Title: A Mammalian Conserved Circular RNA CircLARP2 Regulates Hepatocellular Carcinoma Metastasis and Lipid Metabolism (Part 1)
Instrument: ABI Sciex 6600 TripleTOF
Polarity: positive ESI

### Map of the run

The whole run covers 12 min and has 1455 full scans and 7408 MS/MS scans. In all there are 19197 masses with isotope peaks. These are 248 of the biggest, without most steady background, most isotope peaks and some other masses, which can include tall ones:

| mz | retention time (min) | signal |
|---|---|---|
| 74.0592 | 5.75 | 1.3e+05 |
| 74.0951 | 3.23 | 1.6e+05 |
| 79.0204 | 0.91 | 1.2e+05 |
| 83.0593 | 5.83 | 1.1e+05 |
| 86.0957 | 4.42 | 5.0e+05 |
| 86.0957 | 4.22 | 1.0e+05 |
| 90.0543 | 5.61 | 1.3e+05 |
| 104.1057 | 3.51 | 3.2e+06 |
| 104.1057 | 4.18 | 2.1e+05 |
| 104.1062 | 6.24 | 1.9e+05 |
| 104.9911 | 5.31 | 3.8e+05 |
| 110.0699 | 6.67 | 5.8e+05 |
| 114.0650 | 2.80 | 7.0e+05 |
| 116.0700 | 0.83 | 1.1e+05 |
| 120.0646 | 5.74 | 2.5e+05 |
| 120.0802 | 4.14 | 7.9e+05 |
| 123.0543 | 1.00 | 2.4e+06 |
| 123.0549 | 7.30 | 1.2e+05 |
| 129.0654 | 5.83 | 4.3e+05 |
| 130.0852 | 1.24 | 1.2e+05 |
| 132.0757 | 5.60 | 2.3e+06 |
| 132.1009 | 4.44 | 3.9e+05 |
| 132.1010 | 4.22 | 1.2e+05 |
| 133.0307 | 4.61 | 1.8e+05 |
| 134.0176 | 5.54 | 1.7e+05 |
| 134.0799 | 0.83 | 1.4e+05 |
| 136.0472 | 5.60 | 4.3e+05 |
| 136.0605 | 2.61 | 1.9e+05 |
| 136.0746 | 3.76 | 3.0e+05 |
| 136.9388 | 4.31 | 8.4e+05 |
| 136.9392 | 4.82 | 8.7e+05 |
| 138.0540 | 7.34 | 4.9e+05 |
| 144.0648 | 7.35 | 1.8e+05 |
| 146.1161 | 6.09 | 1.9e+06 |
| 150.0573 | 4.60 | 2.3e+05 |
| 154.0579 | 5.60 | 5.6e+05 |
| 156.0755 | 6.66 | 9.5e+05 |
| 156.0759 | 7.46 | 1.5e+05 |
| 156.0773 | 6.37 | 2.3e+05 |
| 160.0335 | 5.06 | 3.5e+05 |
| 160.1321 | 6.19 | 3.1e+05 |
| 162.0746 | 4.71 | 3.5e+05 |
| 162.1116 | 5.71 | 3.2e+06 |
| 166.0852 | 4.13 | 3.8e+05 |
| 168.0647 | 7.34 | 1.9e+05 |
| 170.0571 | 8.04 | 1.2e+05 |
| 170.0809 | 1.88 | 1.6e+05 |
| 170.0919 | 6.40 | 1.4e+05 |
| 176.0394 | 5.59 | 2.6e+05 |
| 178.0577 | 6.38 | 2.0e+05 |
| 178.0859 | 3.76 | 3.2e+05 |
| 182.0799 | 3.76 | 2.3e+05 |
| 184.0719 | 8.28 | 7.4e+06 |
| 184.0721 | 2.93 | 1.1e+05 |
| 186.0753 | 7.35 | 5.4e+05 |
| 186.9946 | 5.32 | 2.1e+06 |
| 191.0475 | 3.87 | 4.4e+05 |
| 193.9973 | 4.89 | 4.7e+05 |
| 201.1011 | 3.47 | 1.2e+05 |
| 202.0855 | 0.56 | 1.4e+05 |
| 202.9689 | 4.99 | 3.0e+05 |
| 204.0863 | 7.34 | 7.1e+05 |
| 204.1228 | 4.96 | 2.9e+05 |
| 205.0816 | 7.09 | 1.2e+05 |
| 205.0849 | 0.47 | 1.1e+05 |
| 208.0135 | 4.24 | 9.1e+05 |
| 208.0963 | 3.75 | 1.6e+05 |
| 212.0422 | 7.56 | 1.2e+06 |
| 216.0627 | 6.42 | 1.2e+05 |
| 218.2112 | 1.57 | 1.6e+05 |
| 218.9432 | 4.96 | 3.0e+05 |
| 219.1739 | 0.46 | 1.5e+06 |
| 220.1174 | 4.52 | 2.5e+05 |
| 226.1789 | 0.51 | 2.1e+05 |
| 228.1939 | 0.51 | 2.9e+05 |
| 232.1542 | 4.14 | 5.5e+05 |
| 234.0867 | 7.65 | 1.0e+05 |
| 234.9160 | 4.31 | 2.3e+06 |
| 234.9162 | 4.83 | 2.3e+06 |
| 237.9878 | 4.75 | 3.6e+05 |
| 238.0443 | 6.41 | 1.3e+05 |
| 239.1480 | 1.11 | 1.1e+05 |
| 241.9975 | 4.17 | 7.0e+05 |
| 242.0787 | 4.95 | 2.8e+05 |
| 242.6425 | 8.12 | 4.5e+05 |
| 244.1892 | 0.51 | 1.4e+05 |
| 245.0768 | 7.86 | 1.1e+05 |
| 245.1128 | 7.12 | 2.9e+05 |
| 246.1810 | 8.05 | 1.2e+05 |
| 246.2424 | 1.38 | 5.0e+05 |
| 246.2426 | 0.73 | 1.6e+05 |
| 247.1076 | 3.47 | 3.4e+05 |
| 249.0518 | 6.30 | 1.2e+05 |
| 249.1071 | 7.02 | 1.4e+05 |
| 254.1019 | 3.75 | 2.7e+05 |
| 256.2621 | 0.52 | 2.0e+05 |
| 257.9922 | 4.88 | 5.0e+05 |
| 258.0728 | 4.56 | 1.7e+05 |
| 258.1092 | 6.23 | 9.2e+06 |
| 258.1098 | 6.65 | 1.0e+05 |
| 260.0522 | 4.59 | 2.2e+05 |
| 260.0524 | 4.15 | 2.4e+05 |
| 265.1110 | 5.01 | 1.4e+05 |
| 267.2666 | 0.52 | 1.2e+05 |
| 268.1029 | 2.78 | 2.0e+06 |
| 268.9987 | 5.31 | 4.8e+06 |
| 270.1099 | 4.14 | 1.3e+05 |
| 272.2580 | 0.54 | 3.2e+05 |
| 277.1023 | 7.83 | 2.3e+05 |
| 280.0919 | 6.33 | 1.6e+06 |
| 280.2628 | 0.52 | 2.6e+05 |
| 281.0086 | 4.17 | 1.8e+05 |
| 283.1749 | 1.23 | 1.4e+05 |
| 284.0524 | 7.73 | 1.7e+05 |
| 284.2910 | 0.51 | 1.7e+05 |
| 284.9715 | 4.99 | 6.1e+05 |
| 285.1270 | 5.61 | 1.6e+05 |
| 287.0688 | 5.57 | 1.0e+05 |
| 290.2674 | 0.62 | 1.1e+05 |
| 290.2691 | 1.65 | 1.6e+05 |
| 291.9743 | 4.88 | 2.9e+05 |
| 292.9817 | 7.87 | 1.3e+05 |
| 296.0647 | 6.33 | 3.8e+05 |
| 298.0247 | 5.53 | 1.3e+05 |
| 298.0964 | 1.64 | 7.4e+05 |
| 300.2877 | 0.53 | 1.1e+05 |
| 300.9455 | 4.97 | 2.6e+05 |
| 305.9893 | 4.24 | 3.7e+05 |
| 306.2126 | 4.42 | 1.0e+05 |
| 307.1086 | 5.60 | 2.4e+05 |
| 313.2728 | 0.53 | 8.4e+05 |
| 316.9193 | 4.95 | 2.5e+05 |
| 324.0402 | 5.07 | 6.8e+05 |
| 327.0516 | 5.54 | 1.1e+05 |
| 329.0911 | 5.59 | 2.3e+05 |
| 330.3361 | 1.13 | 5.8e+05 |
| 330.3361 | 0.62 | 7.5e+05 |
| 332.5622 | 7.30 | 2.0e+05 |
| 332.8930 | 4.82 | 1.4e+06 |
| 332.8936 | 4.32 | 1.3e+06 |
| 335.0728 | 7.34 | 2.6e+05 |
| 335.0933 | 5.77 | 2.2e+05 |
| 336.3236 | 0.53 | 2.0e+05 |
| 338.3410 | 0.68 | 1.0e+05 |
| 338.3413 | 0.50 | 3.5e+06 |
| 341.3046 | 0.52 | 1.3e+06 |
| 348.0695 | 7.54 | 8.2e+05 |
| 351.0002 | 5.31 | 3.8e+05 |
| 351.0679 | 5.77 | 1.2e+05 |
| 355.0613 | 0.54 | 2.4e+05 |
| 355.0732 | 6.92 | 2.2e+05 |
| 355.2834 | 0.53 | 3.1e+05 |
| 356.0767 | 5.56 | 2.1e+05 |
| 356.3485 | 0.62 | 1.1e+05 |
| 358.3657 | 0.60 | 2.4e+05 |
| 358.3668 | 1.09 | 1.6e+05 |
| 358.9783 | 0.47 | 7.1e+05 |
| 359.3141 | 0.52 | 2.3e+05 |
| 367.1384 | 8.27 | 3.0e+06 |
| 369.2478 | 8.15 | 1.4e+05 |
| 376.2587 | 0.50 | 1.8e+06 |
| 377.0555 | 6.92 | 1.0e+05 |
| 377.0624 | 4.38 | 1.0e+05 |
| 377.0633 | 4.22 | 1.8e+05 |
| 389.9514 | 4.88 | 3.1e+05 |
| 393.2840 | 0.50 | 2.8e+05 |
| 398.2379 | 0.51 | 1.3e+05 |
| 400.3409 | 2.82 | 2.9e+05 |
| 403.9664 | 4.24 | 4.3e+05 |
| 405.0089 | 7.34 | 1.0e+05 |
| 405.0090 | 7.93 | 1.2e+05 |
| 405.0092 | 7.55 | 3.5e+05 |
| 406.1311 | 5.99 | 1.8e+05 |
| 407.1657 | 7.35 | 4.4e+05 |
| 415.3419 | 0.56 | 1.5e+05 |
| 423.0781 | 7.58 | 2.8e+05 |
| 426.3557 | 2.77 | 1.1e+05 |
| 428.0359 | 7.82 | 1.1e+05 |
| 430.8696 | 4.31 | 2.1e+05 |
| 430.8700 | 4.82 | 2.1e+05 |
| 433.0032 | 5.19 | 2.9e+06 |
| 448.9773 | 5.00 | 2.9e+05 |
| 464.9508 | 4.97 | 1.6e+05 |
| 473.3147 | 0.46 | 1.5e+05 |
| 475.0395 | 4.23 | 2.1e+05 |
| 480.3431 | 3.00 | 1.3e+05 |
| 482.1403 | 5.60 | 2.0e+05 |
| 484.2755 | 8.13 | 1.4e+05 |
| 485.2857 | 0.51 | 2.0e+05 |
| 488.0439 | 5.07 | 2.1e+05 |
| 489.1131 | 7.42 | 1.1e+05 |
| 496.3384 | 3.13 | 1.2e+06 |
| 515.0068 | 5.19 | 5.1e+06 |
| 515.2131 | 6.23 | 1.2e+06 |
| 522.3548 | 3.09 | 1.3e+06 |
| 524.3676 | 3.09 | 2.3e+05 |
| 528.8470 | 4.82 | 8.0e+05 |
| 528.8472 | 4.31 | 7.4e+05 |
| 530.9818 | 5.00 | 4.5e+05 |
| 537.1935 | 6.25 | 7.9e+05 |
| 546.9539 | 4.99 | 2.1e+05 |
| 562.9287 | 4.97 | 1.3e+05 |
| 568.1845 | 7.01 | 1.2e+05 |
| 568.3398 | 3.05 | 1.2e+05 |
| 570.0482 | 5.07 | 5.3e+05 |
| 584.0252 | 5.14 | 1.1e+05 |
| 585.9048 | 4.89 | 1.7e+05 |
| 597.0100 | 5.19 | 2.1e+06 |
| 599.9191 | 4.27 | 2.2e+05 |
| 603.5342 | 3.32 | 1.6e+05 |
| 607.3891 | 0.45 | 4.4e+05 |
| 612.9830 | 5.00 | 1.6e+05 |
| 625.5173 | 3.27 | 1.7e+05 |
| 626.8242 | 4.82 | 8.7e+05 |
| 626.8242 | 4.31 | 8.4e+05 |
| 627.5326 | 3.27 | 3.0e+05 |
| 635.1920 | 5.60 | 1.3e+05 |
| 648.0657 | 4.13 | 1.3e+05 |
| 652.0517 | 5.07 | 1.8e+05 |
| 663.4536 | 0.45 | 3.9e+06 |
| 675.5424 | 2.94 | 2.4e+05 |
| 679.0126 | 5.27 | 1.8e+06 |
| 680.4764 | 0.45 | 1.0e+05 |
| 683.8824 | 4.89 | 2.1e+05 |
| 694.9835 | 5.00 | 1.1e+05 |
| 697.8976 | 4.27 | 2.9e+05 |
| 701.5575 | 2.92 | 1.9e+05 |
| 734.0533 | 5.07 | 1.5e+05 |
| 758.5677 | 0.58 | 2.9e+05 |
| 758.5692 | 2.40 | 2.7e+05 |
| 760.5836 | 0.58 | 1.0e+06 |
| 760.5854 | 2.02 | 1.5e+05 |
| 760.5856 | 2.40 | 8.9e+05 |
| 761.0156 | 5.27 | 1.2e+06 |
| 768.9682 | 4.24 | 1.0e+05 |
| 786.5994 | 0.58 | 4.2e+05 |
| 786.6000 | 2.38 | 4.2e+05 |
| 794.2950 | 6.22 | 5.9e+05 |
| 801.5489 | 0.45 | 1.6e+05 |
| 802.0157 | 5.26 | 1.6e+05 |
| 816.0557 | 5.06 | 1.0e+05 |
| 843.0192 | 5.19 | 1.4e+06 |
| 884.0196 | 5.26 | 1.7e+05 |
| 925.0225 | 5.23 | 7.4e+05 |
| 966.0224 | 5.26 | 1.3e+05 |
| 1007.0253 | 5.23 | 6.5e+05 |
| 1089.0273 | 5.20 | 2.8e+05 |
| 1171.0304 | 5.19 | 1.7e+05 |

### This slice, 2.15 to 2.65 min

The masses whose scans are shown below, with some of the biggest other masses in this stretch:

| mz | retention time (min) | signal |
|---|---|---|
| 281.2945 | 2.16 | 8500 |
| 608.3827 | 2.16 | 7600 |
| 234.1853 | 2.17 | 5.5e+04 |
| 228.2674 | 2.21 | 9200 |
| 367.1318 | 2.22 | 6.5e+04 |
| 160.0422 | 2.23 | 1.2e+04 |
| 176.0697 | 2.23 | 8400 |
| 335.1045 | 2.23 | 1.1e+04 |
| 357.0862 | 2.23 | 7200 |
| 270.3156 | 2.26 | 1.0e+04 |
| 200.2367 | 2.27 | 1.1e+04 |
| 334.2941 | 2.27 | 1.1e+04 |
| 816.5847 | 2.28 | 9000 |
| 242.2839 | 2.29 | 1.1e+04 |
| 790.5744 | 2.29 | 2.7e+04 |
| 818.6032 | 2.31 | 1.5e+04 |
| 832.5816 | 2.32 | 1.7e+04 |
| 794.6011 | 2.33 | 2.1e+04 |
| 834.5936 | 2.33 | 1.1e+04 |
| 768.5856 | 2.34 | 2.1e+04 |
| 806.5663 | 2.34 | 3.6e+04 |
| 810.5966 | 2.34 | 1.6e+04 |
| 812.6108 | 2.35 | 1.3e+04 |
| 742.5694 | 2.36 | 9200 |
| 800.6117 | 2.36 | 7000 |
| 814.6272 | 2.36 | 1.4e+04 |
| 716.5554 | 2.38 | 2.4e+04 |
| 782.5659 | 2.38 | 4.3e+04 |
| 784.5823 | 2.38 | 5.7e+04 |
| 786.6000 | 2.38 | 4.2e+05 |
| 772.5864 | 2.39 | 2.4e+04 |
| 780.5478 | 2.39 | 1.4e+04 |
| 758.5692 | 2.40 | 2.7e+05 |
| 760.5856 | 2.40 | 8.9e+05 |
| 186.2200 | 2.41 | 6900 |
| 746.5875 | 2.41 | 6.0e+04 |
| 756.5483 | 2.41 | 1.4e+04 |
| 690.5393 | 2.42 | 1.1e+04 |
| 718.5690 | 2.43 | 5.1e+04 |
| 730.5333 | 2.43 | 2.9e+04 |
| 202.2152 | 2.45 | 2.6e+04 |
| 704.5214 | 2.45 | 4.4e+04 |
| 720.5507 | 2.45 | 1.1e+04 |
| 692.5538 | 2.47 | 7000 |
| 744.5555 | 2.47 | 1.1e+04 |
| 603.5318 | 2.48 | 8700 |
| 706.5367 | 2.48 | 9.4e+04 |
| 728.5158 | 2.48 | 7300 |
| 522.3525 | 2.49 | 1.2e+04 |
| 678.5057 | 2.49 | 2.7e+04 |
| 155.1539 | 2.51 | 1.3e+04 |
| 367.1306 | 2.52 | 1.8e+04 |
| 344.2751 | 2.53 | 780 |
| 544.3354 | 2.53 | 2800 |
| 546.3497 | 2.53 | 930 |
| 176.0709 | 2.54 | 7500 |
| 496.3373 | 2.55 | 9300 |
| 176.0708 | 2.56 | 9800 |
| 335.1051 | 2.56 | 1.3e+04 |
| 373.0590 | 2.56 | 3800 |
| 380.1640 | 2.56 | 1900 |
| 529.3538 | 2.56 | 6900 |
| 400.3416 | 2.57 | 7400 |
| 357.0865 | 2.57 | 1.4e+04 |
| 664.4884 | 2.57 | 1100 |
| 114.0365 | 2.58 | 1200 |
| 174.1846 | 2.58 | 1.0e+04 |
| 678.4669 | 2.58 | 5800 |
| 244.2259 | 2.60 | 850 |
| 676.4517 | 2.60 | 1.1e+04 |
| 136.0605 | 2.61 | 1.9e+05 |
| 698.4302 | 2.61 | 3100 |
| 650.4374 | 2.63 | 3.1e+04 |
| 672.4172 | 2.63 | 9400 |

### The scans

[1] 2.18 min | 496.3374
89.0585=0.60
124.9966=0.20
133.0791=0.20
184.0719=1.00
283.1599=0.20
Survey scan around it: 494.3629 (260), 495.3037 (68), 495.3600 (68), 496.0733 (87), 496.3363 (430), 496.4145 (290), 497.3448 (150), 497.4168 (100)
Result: Composition C24H51NO7P+; not identified further.
Annotated peaks: 184.0719 C5H15NO4P+

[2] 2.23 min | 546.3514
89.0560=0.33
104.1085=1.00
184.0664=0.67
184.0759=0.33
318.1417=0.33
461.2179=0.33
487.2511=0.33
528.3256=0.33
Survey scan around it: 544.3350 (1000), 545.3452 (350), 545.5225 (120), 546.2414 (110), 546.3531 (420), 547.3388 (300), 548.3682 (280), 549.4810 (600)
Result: Tentative composition C26H54NNaO7P+.

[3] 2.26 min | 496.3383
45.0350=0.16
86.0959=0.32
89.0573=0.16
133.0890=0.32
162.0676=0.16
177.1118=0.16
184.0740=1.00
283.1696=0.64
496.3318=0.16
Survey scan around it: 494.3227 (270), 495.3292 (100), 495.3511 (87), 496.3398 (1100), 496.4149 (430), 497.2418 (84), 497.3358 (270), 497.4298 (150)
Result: Composition C24H51NO7P+; not identified further.
Annotated peaks: 86.0959 C5H12N+

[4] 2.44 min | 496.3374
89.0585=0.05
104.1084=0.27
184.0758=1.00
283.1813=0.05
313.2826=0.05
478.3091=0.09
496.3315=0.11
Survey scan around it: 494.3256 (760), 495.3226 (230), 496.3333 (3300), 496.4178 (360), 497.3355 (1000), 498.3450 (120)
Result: Composition C24H51NO7P+; not identified further. Likely class: Glycerophospholipids. A better scan would help confirm this.
Annotated peaks: 184.0758 C12H10NO+

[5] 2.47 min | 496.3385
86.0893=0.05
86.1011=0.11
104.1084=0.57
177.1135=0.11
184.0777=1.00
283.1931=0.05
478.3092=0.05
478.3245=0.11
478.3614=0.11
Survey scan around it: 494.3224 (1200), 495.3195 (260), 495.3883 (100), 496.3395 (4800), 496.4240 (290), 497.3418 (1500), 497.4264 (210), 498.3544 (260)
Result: Composition C24H51NO7P+; not identified further. A better scan would help confirm this. Some main peaks are unassigned, so the spectrum may be mixed.

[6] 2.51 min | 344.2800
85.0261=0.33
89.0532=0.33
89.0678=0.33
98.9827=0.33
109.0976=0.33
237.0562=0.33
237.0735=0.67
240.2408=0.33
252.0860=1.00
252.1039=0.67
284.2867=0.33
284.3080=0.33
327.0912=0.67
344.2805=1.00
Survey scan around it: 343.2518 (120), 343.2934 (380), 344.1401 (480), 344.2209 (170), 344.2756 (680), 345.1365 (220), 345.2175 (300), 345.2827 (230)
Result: Tentative composition C19H38NO4+. A better scan would help confirm this. Some main peaks are unassigned, so the spectrum may be mixed.

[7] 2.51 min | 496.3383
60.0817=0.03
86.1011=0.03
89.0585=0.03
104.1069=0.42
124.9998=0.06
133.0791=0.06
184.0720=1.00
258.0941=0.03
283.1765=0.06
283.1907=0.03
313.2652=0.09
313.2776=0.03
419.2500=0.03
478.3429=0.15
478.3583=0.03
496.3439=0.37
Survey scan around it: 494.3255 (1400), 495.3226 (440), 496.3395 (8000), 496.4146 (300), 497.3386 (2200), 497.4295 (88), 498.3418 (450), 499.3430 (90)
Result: lysophosphatidylcholine; LPC 16:0; C24H50NO7P; [M+H]+.
Annotated peaks: 496.3439 C24H51NO7P+ precursor | 184.0720 C5H15NO4P+ | 124.9998 C2H6O4P+ | 104.1069 C5H14NO+

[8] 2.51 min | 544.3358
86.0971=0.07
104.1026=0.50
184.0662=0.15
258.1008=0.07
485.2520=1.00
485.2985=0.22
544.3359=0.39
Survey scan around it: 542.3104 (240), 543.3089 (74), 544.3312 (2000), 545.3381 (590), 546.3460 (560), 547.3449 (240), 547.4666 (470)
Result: Tentative composition C28H51NO7P+. A better scan would help confirm this.

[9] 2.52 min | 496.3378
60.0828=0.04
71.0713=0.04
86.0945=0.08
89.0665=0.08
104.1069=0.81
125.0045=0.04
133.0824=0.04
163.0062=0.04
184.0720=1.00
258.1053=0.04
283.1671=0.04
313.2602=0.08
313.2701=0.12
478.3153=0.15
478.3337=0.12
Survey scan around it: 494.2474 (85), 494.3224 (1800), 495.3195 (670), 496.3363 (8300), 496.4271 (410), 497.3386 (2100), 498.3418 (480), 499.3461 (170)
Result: Lipid: LPC 16:0 (C24H50NO7P, [M+H]+).
Annotated peaks: 313.2701 C19H37O3+ (loss of C5H14NO4P) | 184.0720 C5H15NO4P+ | 104.1069 C5H14NO+

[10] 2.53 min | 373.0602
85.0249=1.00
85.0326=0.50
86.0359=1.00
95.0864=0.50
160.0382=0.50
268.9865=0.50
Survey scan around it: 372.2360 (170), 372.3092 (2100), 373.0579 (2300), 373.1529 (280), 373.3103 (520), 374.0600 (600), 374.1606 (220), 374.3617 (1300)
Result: Composition C16H18KN2O4S+; not identified further. Likely class: Peptidomimetics. Another ion of the same compound would help confirm this.
Annotated peaks: 160.0382 C9H6NO2+ | 95.0864 C7H11+

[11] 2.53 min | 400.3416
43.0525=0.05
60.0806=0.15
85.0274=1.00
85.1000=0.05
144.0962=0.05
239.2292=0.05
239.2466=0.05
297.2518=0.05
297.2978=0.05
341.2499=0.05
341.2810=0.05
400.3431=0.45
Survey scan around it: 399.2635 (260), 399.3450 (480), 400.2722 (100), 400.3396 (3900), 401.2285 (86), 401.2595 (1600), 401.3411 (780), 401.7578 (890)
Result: Composition C23H46NO4+; not identified further.
Annotated peaks: 400.3431 C23H46NO4+ precursor | 85.1000 C6H13+ | 85.0274 C4H5O2+ | 60.0806 C3H10N+

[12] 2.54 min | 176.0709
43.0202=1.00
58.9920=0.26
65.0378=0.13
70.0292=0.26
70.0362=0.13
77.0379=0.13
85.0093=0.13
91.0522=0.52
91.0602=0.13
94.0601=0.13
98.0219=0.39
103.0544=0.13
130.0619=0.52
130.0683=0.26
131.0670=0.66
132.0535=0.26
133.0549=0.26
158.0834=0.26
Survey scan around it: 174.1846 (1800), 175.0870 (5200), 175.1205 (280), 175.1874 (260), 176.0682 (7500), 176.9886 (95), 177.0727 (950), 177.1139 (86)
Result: Tentative composition C10H10NO2+. A better scan would help confirm this. Some main peaks are unassigned, so the spectrum may be mixed.

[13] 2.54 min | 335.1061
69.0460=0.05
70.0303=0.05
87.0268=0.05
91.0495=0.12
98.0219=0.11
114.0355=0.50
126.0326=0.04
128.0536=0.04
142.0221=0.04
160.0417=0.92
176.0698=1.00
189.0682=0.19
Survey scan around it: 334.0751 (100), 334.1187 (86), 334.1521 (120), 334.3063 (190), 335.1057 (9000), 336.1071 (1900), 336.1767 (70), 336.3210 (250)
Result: Elutes with scan 10, and together they fit one molecule, C16H18N2O4S, as [M+K]+ there and [M+H]+ here. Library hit: Penicillin G; C16H18N2O4S; [M+H]+; CC1(C)SC2C(N=C(O)Cc3ccccc3)C(=O)N2C1C(=O)O. A positional isomer or stereoisomer could give the same spectrum.
Annotated peaks: 176.0698 C10H10NO2+ (loss of C6H9NO2S) | 160.0417 C6H10NO2S+ (loss of C10H9NO2) | 128.0536 C6H10NS+ | 114.0355 C5H8NS+ | 91.0495 C2H7N2O2+ | 87.0268 C4H7S+

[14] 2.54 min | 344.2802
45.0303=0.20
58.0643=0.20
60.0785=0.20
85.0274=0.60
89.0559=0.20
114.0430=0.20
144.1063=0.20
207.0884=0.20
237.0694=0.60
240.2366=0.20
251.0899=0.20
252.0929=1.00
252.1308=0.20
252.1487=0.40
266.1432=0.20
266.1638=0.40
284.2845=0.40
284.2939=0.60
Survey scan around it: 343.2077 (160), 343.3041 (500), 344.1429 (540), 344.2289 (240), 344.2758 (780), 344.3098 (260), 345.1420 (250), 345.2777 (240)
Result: Tentative composition C19H38NO4+. A better scan would help confirm this. Some main peaks are unassigned, so the spectrum may be mixed.

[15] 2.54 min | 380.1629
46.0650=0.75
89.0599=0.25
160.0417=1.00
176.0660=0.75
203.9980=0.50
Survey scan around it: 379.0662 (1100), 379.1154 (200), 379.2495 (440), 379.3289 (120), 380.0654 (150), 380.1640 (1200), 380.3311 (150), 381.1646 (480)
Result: By mass alone: 89.0599 C4H9O2+, 46.0650 C2H8N+. Commonly read as 89.0599 (polyethylene glycol unit), though other structures fit. Candidate ion formulas, none certain: C18H26N3O4S+ 0.37. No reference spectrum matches.

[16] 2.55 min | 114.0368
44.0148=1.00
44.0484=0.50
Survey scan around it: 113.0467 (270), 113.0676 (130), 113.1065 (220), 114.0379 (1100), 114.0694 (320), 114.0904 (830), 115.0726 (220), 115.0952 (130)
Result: Elutes with scan 13, whose fragments include this mass, so it may be a piece broken off in the ion source. Without that clue: Tentative composition C5H8NS+. A better scan would help confirm this. Some main peaks are unassigned, so the spectrum may be mixed. The spectrum may be mixed.

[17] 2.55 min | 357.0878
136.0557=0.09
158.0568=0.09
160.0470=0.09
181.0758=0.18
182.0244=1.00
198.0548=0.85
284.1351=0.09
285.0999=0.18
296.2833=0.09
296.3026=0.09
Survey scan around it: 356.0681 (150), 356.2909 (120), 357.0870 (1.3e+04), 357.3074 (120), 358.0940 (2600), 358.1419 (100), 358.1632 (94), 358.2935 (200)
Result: Appears at about the same time as scan 13, and the two masses fit one molecule, C16H18N2O4S, as [M+H]+ there and [M+Na]+ here. Tentatively Penicillin G, CC1(C)SC2C(NC(=O)Cc3ccccc3)C(=O)N2C1C(=O)O or a related isomer (C16H18N2O4S, [M+Na]+).
Annotated peaks: 158.0568 C8H9NNaO+ (loss of C8H9NO3S)

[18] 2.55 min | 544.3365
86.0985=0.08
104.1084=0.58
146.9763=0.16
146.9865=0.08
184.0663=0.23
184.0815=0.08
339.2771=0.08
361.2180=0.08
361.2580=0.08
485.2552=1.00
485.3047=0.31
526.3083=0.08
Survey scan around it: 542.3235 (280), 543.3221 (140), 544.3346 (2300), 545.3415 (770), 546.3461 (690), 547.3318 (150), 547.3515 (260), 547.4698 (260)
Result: Tentative composition C28H51NO7P+. A better scan would help confirm this.

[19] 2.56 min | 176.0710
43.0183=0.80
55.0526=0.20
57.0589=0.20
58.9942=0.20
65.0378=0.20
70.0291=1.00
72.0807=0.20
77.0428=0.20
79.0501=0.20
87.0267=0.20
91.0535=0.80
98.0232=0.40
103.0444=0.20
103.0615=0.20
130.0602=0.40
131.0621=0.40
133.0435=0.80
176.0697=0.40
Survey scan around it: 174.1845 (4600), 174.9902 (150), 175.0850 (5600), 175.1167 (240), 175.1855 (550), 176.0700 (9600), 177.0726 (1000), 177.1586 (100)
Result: Elutes with scan 13, which has this ion among its fragments, so it may be a piece formed before the scan. Without that clue: Composition C10H10NO2+; not identified further. Possibly formed in the source.

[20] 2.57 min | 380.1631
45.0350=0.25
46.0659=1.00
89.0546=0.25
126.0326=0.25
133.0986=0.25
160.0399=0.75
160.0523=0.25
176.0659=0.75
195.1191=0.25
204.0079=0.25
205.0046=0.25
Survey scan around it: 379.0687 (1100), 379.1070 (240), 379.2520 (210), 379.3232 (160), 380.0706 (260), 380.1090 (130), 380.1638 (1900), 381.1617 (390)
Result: By mass alone: 46.0659 C2H8N+. Candidate ion formulas, none certain: C18H26N3O4S+ 0.28. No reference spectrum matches.

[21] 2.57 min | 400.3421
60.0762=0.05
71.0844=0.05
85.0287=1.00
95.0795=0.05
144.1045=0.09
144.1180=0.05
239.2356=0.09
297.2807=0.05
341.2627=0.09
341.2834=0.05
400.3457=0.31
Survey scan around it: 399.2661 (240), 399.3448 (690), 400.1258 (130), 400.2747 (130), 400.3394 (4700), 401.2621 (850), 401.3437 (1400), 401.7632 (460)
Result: Composition C23H46NO4+; not identified further.
Annotated peaks: 400.3457 C23H46NO4+ precursor | 297.2807 C19H37O2+ (loss of C4H9NO2) | 239.2356 C16H31O+ (loss of C7H15NO3) | 85.0287 C4H5O2+ | 71.0844 C5H11+

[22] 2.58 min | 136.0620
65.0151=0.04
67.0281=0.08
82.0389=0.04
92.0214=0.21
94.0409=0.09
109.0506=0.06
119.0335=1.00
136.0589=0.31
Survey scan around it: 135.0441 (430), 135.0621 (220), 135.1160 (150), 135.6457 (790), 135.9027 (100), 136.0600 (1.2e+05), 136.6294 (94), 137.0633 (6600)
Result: Composition C5H6N5+; not identified further. A better scan would help confirm this.

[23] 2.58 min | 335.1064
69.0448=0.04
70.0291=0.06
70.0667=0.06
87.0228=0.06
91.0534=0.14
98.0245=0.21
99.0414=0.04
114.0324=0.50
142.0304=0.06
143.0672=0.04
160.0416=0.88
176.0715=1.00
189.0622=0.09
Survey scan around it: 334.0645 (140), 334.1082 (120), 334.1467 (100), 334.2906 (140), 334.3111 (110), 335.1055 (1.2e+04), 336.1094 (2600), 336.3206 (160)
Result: Comes out with scan 10, and the two masses fit one molecule, C16H18N2O4S, as [M+K]+ there and [M+H]+ here. C16H18N2O4S, seen as [M+H]+. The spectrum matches Penicillin G, c1ccccc1CC(O)=NC1C(=O)N2C1SC(C)(C)C2C(=O)O (MSI level 2).
Annotated peaks: 176.0715 C10H10NO2+ (loss of C6H9NO2S) | 160.0416 C6H10NO2S+ (loss of C10H9NO2) | 142.0304 C6H8NOS+ (loss of C10H11NO3) | 98.0245 C4H4NO2+ | 91.0534 C7H7+ benzyl/tropylium | 69.0448 C3H5N2+

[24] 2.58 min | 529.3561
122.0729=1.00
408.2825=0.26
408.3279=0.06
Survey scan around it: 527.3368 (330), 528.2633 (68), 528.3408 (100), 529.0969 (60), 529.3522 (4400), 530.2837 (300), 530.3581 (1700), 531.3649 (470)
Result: C30H49N4O2S+; most likely C30H49N4O2S as [M]+. No structure assigned. Likely class: Diazines. A better scan would help confirm this.
Chance of each structure for C30H49N4O2S [M]+: CCCCCCCCC=CCCCCCCCC(=O)OCCc1sc[n+](Cc2cnc(C)nc2N)c1C (in silico) (0.11) | something else (0.89)

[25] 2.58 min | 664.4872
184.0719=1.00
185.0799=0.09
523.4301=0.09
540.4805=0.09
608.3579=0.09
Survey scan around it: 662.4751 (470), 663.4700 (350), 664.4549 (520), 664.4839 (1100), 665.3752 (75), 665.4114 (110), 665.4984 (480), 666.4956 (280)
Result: PC 27:0, C35H70NO8P, [M+H]+; phosphatidylcholine by its class-specific fragments.
Annotated peaks: 185.0799 C9H13O4+ | 184.0719 C5H15NO4P+

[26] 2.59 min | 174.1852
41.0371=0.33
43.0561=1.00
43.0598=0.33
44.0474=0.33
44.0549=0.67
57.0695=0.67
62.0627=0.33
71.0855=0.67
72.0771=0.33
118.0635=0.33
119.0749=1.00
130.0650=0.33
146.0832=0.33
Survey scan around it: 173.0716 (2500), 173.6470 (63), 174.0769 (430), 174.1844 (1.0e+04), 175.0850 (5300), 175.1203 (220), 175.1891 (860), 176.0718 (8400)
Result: Composition C10H24NO+; not identified further. A better scan would help confirm this. Some main peaks are unassigned, so the spectrum may be mixed.

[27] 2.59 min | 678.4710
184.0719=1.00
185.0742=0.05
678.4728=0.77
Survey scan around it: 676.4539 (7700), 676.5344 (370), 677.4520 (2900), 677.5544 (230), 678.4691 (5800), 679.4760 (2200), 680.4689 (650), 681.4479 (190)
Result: Probably PC 27:1;O, C35H68NO9P, as [M+H]+.
Annotated peaks: 678.4728 C35H69NO9P+ precursor | 184.0719 C5H15NO4P+

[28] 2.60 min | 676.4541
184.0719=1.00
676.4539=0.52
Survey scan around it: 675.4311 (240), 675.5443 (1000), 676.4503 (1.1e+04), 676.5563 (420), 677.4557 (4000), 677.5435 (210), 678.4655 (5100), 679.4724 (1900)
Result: C35H67NO9P+; most likely C35H66NO9P as [M+H]+. No structure assigned.
Annotated peaks: 676.4539 C35H67NO9P+ precursor | 184.0719 C5H15NO4P+

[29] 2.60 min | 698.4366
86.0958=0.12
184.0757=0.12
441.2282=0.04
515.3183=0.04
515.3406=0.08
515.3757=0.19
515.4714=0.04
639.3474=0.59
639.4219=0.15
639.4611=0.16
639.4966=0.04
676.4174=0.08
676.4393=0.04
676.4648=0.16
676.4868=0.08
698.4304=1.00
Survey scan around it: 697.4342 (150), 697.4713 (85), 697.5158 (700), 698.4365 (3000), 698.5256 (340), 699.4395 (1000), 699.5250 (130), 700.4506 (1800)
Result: Appears at about the same time as scan 28, and together they fit one molecule, C35H66NO9P, as [M+H]+ there and [M+Na]+ here. That would make the ion C35H66NNaO9P+.

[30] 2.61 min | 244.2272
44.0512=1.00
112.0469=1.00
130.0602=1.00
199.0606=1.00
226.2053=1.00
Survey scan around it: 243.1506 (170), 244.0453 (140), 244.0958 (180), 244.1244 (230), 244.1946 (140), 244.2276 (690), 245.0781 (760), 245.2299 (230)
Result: Tentative composition C14H30NO2+. Some main peaks are unassigned, so the spectrum may be mixed. The spectrum may be mixed.

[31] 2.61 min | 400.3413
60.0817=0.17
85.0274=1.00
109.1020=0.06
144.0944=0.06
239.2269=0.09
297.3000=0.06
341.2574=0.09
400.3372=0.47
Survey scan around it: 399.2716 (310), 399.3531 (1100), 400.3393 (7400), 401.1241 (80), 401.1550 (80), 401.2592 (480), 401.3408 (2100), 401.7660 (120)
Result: Composition C23H46NO4+; not identified further.
Annotated peaks: 400.3372 C23H46NO4+ precursor | 109.1020 C8H13+ | 85.0274 C4H5O2+ | 60.0817 C3H10N+

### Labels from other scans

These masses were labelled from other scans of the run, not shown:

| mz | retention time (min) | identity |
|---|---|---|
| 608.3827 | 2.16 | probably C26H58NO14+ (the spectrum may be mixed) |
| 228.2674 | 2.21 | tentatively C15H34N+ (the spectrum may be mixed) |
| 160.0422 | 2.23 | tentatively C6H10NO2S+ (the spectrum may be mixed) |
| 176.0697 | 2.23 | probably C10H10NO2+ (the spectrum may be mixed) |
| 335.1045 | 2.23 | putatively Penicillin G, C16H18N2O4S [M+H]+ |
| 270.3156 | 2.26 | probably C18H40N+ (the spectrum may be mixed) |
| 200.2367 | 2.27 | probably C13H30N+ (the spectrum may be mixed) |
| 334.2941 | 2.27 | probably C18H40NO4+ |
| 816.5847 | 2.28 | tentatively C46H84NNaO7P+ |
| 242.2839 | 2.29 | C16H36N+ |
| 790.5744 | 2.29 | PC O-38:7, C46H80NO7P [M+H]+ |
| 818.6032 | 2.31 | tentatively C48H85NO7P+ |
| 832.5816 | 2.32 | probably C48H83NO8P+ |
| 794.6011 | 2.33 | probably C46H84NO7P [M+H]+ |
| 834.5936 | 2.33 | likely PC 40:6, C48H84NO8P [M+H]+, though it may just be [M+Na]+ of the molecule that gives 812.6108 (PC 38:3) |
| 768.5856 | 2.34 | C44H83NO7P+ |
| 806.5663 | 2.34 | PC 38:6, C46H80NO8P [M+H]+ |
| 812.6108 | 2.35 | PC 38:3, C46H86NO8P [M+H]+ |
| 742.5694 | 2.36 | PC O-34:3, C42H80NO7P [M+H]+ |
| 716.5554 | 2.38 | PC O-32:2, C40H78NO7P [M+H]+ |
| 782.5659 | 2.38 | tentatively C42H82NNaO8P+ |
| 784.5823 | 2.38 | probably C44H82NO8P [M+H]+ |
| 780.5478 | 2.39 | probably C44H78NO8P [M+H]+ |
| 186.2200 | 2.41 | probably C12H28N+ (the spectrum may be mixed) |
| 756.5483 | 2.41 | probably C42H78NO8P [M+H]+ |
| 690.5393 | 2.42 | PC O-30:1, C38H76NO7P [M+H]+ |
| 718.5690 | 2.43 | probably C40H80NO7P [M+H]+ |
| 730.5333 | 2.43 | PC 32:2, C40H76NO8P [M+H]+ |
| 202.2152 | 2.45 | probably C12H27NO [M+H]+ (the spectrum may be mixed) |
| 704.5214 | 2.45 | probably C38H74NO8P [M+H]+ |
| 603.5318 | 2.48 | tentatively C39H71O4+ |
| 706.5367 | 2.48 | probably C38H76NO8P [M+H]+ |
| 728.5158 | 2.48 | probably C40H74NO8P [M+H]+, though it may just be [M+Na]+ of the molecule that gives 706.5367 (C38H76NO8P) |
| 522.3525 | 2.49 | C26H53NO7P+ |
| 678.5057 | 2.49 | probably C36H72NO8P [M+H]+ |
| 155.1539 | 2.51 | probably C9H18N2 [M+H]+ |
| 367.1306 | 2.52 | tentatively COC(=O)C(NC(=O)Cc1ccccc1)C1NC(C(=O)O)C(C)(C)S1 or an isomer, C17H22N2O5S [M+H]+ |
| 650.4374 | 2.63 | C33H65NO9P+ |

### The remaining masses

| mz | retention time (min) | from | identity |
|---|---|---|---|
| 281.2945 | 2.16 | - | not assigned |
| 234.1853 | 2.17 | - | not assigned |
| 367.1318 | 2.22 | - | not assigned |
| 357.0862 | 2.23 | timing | probably [M+Na]+ of the molecule that gives 335.1045 (putatively Penicillin G) |
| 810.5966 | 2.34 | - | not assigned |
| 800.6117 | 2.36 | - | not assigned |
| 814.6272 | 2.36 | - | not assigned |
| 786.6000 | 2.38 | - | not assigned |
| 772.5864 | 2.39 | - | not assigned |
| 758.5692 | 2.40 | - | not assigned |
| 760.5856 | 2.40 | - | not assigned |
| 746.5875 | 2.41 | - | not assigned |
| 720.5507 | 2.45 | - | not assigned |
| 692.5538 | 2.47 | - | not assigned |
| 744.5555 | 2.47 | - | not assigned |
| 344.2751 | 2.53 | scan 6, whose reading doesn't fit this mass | not assigned |
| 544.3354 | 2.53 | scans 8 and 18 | tentatively C28H51NO7P+ |
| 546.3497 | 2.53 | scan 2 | tentatively C26H54NNaO7P+ |
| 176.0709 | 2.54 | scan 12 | tentatively C10H10NO2+ (the spectrum may be mixed) |
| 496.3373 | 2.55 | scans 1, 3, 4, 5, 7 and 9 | LPC 16:0, C24H50NO7P [M+H]+ |
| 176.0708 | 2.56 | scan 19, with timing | C10H10NO2+, probably an in-source fragment of the molecule that gives 335.1051 (putatively Penicillin G) |
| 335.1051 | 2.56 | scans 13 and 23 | putatively Penicillin G, C16H18N2O4S [M+H]+ |
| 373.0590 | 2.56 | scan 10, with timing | probably [M+K]+ of the molecule that gives 335.1051 (putatively Penicillin G) |
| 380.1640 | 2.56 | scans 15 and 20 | not assigned |
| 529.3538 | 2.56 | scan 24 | probably C30H49N4O2S [M]+ |
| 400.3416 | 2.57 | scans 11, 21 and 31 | C23H46NO4+ |
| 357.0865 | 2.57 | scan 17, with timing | probably [M+Na]+ of the molecule that gives 335.1051 (putatively Penicillin G) |
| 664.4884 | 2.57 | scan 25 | PC 27:0, C35H70NO8P [M+H]+ |
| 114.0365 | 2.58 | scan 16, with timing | C5H8NS+, probably an in-source fragment of the molecule that gives 335.1051 (putatively Penicillin G) |
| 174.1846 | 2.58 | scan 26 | probably C10H24NO+ (the spectrum may be mixed) |
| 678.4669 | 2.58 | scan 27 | likely PC 27:1;O, C35H68NO9P [M+H]+ |
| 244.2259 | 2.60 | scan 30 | tentatively C14H30NO2+ (the spectrum may be mixed) |
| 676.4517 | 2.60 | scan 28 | probably C35H66NO9P [M+H]+ |
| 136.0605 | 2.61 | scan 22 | probably C5H6N5+ |
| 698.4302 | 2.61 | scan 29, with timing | probably [M+Na]+ of the molecule that gives 676.4517 (C35H66NO9P) |
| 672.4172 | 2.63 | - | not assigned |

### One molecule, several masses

- At 2.23 min, 2 masses probably come from one molecule, putatively Penicillin G (C16H18N2O4S): 335.1045 [M+H]+ and 357.0862 [M+Na]+.
- At 2.56 min, 5 masses probably come from one molecule, putatively Penicillin G (C16H18N2O4S): 335.1051 [M+H]+, 357.0865 [M+Na]+, 373.0590 [M+K]+, 114.0365 fragment and 176.0708 fragment.
- At 2.60 min, 2 masses probably come from one molecule, C35H66NO9P: 676.4517 [M+H]+ and 698.4302 [M+Na]+.